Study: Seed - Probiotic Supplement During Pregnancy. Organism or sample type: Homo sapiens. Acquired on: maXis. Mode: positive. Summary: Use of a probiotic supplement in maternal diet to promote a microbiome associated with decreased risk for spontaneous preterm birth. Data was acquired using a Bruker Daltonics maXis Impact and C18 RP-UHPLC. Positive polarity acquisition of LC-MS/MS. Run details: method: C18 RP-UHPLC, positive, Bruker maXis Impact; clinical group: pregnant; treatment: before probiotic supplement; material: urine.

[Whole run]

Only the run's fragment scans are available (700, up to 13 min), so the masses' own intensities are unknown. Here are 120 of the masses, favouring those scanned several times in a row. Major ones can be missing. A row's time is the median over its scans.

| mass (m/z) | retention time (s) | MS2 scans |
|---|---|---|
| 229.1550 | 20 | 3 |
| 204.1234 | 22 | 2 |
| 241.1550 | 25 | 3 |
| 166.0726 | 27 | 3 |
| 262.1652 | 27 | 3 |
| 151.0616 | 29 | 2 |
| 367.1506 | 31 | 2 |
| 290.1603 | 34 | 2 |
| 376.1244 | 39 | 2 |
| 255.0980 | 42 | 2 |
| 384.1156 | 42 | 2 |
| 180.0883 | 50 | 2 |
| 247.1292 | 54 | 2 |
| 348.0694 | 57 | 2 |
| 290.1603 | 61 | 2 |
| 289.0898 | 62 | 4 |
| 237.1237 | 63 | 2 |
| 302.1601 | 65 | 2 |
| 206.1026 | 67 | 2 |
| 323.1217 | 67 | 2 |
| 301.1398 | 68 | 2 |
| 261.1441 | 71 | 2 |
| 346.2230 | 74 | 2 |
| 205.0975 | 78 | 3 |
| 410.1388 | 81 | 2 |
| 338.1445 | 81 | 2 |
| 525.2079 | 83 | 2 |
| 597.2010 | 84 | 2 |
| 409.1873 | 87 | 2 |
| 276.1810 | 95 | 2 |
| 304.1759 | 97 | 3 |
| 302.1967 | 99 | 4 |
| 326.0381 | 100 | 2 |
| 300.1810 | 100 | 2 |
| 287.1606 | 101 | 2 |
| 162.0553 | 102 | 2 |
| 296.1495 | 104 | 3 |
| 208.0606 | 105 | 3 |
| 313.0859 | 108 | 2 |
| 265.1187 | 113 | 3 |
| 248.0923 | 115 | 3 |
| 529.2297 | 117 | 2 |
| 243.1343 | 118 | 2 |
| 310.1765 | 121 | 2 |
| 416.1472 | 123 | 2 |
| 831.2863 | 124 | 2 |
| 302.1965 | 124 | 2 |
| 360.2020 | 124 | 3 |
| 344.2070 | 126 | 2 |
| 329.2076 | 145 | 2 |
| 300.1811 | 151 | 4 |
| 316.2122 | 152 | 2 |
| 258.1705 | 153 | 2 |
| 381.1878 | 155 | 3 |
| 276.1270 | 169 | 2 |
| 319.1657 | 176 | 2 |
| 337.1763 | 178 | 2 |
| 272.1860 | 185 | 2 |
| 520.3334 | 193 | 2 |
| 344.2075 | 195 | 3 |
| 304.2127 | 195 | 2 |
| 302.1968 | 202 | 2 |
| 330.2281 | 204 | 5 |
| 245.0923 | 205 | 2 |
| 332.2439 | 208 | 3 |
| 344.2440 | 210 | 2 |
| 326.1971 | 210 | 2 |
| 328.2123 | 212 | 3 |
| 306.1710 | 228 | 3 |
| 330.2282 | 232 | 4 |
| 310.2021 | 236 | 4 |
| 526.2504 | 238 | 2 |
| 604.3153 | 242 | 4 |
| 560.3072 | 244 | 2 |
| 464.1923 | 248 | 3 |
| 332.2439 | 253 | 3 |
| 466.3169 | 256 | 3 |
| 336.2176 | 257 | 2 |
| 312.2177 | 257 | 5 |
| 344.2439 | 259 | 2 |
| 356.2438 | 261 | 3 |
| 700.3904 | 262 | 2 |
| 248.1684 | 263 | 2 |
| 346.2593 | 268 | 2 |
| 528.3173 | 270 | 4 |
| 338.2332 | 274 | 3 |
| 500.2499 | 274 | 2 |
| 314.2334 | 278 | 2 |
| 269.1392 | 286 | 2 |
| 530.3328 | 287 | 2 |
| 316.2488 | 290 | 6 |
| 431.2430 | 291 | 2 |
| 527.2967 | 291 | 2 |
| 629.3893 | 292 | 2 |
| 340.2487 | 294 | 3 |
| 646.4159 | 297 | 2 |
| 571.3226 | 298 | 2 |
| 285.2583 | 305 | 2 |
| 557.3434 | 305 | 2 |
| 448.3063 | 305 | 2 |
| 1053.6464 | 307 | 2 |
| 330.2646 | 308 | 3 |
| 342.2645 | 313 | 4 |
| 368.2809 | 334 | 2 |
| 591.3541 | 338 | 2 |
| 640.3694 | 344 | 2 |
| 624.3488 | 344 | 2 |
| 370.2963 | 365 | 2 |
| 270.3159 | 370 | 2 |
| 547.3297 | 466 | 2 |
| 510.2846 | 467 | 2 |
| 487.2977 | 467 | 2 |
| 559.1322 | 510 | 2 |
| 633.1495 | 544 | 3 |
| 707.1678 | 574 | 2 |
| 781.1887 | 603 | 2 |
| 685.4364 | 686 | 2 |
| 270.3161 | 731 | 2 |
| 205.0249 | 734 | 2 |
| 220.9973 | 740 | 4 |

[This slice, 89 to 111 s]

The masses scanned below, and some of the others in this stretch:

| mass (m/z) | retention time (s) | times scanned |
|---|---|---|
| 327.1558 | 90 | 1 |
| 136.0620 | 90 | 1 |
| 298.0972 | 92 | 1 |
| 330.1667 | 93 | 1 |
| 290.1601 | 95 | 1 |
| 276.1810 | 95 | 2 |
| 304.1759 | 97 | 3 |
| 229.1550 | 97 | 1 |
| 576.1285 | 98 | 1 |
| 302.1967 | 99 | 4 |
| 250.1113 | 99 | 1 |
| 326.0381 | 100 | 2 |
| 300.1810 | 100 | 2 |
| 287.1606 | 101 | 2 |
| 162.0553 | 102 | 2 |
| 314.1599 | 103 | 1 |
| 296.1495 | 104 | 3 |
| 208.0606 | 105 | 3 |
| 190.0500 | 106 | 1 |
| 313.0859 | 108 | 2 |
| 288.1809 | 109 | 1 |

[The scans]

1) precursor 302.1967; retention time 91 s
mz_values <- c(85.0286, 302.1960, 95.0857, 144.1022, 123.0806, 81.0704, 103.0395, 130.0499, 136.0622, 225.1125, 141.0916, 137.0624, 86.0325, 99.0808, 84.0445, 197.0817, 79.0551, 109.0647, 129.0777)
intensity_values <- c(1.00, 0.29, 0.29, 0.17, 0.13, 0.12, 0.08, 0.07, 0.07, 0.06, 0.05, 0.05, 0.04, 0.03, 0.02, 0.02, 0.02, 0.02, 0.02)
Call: Level 3: CAR 8:1;O | C15H27NO5 | [M+H]+.
Peak assignments:
- 81.0704 = C6H9+
- 85.0286 = C4H5O2+
- 95.0857 = C7H11+
- 103.0395 = C4H7O3+
- 123.0806 = C8H11O+
- 130.0499 = C5H8NO3+
- 141.0916 = C8H13O2+
- 144.1022 = C7H14NO2+
- 225.1125 = C12H17O4+
- 302.1960 = precursor

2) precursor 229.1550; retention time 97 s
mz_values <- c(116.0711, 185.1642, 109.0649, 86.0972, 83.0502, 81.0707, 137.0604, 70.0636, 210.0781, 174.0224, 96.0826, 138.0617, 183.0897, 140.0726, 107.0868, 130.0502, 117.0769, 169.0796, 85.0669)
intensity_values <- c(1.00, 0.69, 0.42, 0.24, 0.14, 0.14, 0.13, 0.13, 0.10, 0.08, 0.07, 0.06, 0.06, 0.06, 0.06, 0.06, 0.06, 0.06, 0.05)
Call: Likely formula C11H20N2O3 ([M+H]+, ion C11H21N2O3+). Estimated probability 0.94. Class: Carboxylic acids and derivatives.
Chance of each structure for C11H20N2O3 [M+H]+:
- H-Ile-Pro-OH, CCC(C)C(N)C(=O)N1CCCC1C(=O)O: 13%
- not listed: 87%
Peak assignments:
- 81.0707 = C6H9+
- 83.0502 = C5H7O+
- 86.0972 = C5H12N+
- 109.0649 = C7H9O+
- 116.0711 = C5H10NO2+
- 130.0502 = C5H8NO3+
- 137.0604 = C8H9O2+
- 185.1642 = C10H21N2O+

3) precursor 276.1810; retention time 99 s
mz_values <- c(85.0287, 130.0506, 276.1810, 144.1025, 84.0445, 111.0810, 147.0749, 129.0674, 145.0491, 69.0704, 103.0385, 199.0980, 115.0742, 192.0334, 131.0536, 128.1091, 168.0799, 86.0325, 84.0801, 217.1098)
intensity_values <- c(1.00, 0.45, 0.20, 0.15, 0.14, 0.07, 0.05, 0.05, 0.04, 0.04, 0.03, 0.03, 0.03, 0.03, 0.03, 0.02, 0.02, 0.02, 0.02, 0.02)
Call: Lipid: CAR 6:0;O (C13H25NO5, [M+H]+).
Peak assignments:
- 84.0445 = C4H6NO+
- 85.0287 = C4H5O2+
- 111.0810 = C7H11O+
- 130.0506 = C5H8NO3+
- 144.1025 = C7H14NO2+
- 276.1810 = precursor

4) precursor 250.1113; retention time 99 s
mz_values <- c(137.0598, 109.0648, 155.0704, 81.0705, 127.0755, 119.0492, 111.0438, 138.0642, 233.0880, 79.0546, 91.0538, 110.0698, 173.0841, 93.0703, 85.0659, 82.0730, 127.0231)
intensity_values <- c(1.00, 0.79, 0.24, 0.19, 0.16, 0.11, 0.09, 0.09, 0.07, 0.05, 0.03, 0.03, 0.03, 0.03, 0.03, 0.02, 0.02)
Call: Likely formula C10H16O4S ([M+NH4]+, ion C10H20NO4S+). Estimated probability 0.73.
Peak assignments:
- 79.0546 = C6H7+
- 81.0705 = C6H9+
- 109.0648 = C7H9O+
- 111.0438 = C6H7O2+
- 119.0492 = C8H7O+
- 127.0755 = C7H11O2+
- 137.0598 = C8H9O2+
- 155.0704 = C8H11O3+

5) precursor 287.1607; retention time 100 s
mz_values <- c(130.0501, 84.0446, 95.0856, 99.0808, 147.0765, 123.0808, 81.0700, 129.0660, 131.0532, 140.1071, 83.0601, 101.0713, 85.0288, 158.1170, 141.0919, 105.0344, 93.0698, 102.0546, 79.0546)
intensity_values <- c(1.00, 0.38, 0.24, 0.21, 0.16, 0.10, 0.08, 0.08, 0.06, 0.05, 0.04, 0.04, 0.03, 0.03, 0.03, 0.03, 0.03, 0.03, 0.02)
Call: Likely formula C13H22N2O5 ([M+H]+, ion C13H23N2O5+). Estimated probability 0.93. Class: Carboxylic acids and derivatives.
Peak assignments:
- 81.0700 = C6H9+
- 83.0601 = C4H7N2+
- 84.0446 = C4H6NO+
- 95.0856 = C7H11+
- 99.0808 = C6H11O+
- 123.0808 = C8H11O+
- 129.0660 = C5H9N2O2+
- 130.0501 = C5H8NO3+
- 140.1071 = C8H14NO+
- 147.0765 = C5H11N2O3+

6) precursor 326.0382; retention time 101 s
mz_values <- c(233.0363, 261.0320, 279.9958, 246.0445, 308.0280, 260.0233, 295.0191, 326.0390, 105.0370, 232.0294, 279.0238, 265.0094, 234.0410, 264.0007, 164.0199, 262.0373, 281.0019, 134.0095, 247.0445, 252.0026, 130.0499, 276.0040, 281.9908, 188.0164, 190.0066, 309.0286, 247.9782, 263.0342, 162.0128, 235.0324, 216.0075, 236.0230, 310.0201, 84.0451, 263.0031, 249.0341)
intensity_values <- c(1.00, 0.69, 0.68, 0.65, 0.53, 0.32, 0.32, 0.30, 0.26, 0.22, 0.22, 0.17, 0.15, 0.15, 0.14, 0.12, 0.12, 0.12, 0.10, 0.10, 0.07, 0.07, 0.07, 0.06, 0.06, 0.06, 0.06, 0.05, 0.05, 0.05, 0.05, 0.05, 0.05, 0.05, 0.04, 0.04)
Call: Likely Urothion, CSc1c(C(O)CO)sc2nc3nc(N)[nH]c(=O)c3nc12 (C11H11N5O3S2, [M+H]+). Estimated probability 0.78.
Chance of each structure for C11H11N5O3S2 [M+H]+:
- Urothion, CSc1c(C(O)CO)sc2nc3nc(N)[nH]c(=O)c3nc12: 78%
- not listed: 22%
Peak assignments:
- 84.0451 = C4H6NO+
- 130.0499 = C5H8NO3+
- 162.0128 = C7H4N3S+
- 232.0294 = C9H6N5OS+
- 233.0363 = C9H7N5OS+•
- 246.0445 = C10H8N5OS+
- 260.0233 = C10H6N5O2S+
- 261.0320 = C10H7N5O2S+•
- 264.0007 = C9H6N5OS2+ (*c1sc2nc3nc(N)[nH]c(=O)c3nc2c1SC)
- 265.0094 = C9H7N5OS2+•
- 279.0238 = C10H9N5OS2+•
- 279.9958 = C9H6N5O2S2+
- 295.0191 = C10H9N5O2S2+•
- 308.0280 = C11H10N5O2S2+
- 326.0390 = precursor

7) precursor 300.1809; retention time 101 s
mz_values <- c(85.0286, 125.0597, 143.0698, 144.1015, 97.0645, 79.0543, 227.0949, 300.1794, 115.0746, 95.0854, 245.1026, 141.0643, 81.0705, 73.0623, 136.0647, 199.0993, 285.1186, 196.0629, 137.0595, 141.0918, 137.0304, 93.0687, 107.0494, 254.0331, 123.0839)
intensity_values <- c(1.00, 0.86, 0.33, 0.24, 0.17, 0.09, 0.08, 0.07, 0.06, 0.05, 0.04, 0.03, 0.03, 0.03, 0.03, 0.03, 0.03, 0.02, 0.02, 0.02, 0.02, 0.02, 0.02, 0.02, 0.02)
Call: CAR 8:2;O, C15H25NO5, [M+H]+; acylcarnitine by its class-specific fragments.
Peak assignments:
- 79.0543 = C6H7+
- 85.0286 = C4H5O2+
- 95.0854 = C7H11+
- 97.0645 = C6H9O+
- 115.0746 = C6H11O2+
- 125.0597 = C7H9O2+
- 143.0698 = C7H11O3+
- 144.1015 = C7H14NO2+
- 300.1794 = precursor

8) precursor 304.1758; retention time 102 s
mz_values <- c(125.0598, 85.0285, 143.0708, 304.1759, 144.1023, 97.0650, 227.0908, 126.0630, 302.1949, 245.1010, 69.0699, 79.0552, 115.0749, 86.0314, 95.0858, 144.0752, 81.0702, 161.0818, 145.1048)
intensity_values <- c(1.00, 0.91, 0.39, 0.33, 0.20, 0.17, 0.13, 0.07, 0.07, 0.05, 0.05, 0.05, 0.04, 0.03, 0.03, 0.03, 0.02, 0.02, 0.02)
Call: Level 3: CAR 7:1;O2 | C14H25NO6 | [M+H]+.
Peak assignments:
- 69.0699 = C5H9+
- 79.0552 = C6H7+
- 85.0285 = C4H5O2+
- 97.0650 = C6H9O+
- 125.0598 = C7H9O2+
- 143.0708 = C7H11O3+
- 144.1023 = C7H14NO2+
- 227.0908 = C11H15O5+
- 304.1759 = precursor

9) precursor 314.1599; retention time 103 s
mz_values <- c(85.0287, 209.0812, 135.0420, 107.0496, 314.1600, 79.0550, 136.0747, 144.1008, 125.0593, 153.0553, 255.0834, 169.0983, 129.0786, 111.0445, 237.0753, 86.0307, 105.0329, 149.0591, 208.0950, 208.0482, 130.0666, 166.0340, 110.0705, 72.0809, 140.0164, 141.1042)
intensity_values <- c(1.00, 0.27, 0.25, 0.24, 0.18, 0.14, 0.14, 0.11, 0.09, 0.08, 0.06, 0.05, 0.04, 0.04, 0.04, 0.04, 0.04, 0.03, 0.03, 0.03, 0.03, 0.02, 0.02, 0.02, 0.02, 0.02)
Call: Ion formula C15H24NO6+; adduct and structure open. Estimated probability 1.00. Class: Fatty Acyls.
Peak assignments:
- 79.0550 = C6H7+
- 85.0287 = C4H5O2+
- 107.0496 = C7H7O+
- 111.0445 = C6H7O2+
- 125.0593 = C7H9O2+
- 153.0553 = C8H9O3+
- 209.0812 = C11H13O4+
- 237.0753 = C12H13O5+
- 314.1600 = precursor

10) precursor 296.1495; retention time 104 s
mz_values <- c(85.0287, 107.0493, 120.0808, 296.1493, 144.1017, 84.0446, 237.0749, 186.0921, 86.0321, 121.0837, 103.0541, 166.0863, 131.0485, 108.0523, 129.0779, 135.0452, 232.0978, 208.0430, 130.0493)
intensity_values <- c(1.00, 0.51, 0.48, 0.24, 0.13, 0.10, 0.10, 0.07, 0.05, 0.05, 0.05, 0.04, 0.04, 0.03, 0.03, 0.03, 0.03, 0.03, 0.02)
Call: Ion formula C15H22NO5+; adduct and structure open. Estimated probability 1.00.
Chance of each structure for C15H21NO5 [M+H]+:
- 4-hydroxyphenylacetoylcarnitine, C[N+](C)(C)CC(CC(=O)[O-])OC(=O)Cc1ccc(O)cc1: 18%
- not listed: 82%
Peak assignments:
- 84.0446 = C4H6NO+
- 85.0287 = C4H5O2+
- 103.0541 = C8H7+
- 107.0493 = C7H7O+
- 120.0808 = C8H10N+
- 144.1017 = C7H14NO2+
- 166.0863 = C9H12NO2+
- 186.0921 = C12H12NO+
- 296.1493 = precursor

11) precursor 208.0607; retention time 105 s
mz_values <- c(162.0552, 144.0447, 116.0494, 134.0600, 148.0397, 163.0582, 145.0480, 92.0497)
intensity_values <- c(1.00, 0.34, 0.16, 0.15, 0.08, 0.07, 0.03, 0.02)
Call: Likely formula C10H9NO4 ([M+H]+, ion C10H10NO4+). Estimated probability 1.00. Class: Indoles and derivatives.
Chance of each structure for C10H9NO4 [M+H]+:
- 2-(7-hydroxy-2-oxo-1,3-dihydroindol-3-yl)acetic acid, O=C(O)CC1C(=O)Nc2c(O)cccc21: 14%
- 2-(6-hydroxy-2-oxo-1,3-dihydroindol-3-yl)acetic acid, O=C(O)CC1C(=O)Nc2cc(O)ccc21: 5%
- 2-(5-hydroxy-2-oxo-1,3-dihydroindol-3-yl)acetic acid, O=C(O)CC1C(=O)Nc2ccc(O)cc21 (in silico): 3%
- not listed: 78%
Peak assignments:
- 116.0494 = C8H6N+
- 134.0600 = C8H8NO+
- 144.0447 = C9H6NO+
- 148.0397 = C8H6NO2+
- 162.0552 = C9H8NO2+

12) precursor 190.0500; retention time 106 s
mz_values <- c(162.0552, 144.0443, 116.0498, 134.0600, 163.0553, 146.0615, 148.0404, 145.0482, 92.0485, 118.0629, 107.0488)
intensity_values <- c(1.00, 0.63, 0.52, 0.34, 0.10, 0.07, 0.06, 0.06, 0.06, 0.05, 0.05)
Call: Comes out with scan 11, and the two masses fit one molecule, C10H9NO4, as [M+H]+ there and [M+H-H2O]+ here. Without that clue: Likely Kynurenic acid, O=C(O)c1cc(=O)c2ccccc2[nH]1 (C10H7NO3, [M+H]+). Estimated probability 0.78. Class: Quinolines and derivatives.
Chance of each structure for C10H7NO3 [M+H]+:
- Kynurenic acid, O=C(O)c1cc(=O)c2ccccc2[nH]1: 78%
- 8-hydroxy-2-quinolinecarboxylic acid, O=C(O)c1ccc2cccc(O)c2n1: 5%
- not listed: 17%
Peak assignments:
- 107.0488 = C7H7O+
- 116.0498 = C8H6N+
- 134.0600 = C8H8NO+
- 144.0443 = C9H6NO+
- 148.0404 = C8H6NO2+
- 162.0552 = C9H8NO2+

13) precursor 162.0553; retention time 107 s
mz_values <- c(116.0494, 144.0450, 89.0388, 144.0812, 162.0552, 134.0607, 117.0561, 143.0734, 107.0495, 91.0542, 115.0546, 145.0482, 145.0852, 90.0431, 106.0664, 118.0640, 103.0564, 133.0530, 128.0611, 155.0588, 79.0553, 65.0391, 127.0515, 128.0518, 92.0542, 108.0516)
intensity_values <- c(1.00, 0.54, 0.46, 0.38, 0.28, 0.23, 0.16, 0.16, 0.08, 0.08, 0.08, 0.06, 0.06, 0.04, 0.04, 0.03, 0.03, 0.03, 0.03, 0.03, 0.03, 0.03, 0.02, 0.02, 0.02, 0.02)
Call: Ion formula C9H8NO2+; adduct and structure open. Estimated probability 1.00. Class: Quinolines and derivatives. Possibly formed in the source.
Peak assignments:
- 89.0388 = C7H5+
- 91.0542 = C7H7+
- 107.0495 = C7H7O+
- 116.0494 = C8H6N+
- 134.0607 = C8H8NO+
- 144.0450 = C9H6NO+
- 162.0552 = precursor

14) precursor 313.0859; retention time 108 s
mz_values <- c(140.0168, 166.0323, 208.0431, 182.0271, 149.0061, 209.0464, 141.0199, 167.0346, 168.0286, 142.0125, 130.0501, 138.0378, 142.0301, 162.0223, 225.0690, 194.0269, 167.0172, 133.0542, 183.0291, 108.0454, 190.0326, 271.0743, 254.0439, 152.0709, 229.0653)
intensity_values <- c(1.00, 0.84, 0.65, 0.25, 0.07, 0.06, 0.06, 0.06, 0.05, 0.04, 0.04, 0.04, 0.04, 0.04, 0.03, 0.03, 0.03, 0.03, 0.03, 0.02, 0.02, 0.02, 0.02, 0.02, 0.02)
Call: Likely Acetaminophen mercapturate, CC(=O)Nc1ccc(O)c(SCC(NC(C)=O)C(=O)O)c1 (C13H16N2O5S, [M+H]+). Estimated probability 0.79. Class: Carboxylic acids and derivatives.
Chance of each structure for C13H16N2O5S [M+H]+:
- Acetaminophen mercapturate, CC(=O)Nc1ccc(O)c(SCC(NC(C)=O)C(=O)O)c1: 79%
- not listed: 21%
Peak assignments:
- 130.0501 = C5H8NO3+ (*CC(NC(C)=O)C(=O)O)
- 140.0168 = C6H6NOS+
- 149.0061 = C8H5OS+
- 166.0323 = C8H8NOS+
- 168.0286 = C7H6NO4+
- 182.0271 = C8H8NO2S+ (*Sc1cc(NC(C)=O)ccc1O)
- 208.0431 = C10H10NO2S+

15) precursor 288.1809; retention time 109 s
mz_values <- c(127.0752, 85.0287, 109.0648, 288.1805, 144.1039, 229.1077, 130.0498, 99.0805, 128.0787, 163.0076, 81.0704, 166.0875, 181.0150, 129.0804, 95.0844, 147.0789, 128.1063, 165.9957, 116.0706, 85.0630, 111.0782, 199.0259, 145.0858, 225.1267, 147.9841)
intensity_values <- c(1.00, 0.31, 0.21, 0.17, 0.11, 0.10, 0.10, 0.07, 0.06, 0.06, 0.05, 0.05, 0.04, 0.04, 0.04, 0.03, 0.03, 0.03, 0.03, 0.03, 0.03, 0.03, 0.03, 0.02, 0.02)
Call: Ion formula C14H26NO5+; adduct and structure open. Estimated probability 1.00. Class: Fatty Acyls.
Peak assignments:
- 81.0704 = C6H9+
- 85.0287 = C4H5O2+
- 99.0805 = C6H11O+
- 109.0648 = C7H9O+
- 127.0752 = C7H11O2+
- 130.0498 = C5H8NO3+
- 229.1077 = C11H17O5+
- 288.1805 = precursor

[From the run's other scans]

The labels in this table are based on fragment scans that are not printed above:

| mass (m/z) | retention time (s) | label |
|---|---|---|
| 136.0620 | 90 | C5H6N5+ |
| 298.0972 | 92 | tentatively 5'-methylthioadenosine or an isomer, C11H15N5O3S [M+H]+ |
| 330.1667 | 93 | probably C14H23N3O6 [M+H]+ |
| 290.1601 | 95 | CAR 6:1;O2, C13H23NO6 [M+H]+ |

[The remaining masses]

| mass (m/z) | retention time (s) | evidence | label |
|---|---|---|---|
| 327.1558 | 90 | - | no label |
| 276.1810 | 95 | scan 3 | CAR 6:0;O, C13H25NO5 [M+H]+ |
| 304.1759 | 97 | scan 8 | CAR 7:1;O2, C14H25NO6 [M+H]+ |
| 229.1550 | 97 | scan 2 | probably C11H20N2O3 [M+H]+ |
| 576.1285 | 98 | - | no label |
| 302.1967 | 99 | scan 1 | CAR 8:1;O, C15H27NO5 [M+H]+ |
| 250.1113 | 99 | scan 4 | probably C10H16O4S [M+NH4]+ |
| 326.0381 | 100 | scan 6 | likely Urothion, C11H11N5O3S2 [M+H]+ |
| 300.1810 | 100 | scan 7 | CAR 8:2;O, C15H25NO5 [M+H]+ |
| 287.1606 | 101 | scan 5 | probably C13H22N2O5 [M+H]+ |
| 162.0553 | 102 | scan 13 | C9H8NO2+ |
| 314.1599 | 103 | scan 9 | C15H24NO6+ |
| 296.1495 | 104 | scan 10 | C15H22NO5+ |
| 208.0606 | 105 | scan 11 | probably C10H9NO4 [M+H]+ |
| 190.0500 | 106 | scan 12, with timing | likely Kynurenic acid, C10H7NO3 [M+H]+, though it may just be [M+H-H2O]+ of the molecule that gives 208.0606 (C10H9NO4) |
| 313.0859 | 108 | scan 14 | likely Acetaminophen mercapturate, C13H16N2O5S [M+H]+ |
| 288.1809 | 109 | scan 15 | C14H26NO5+ |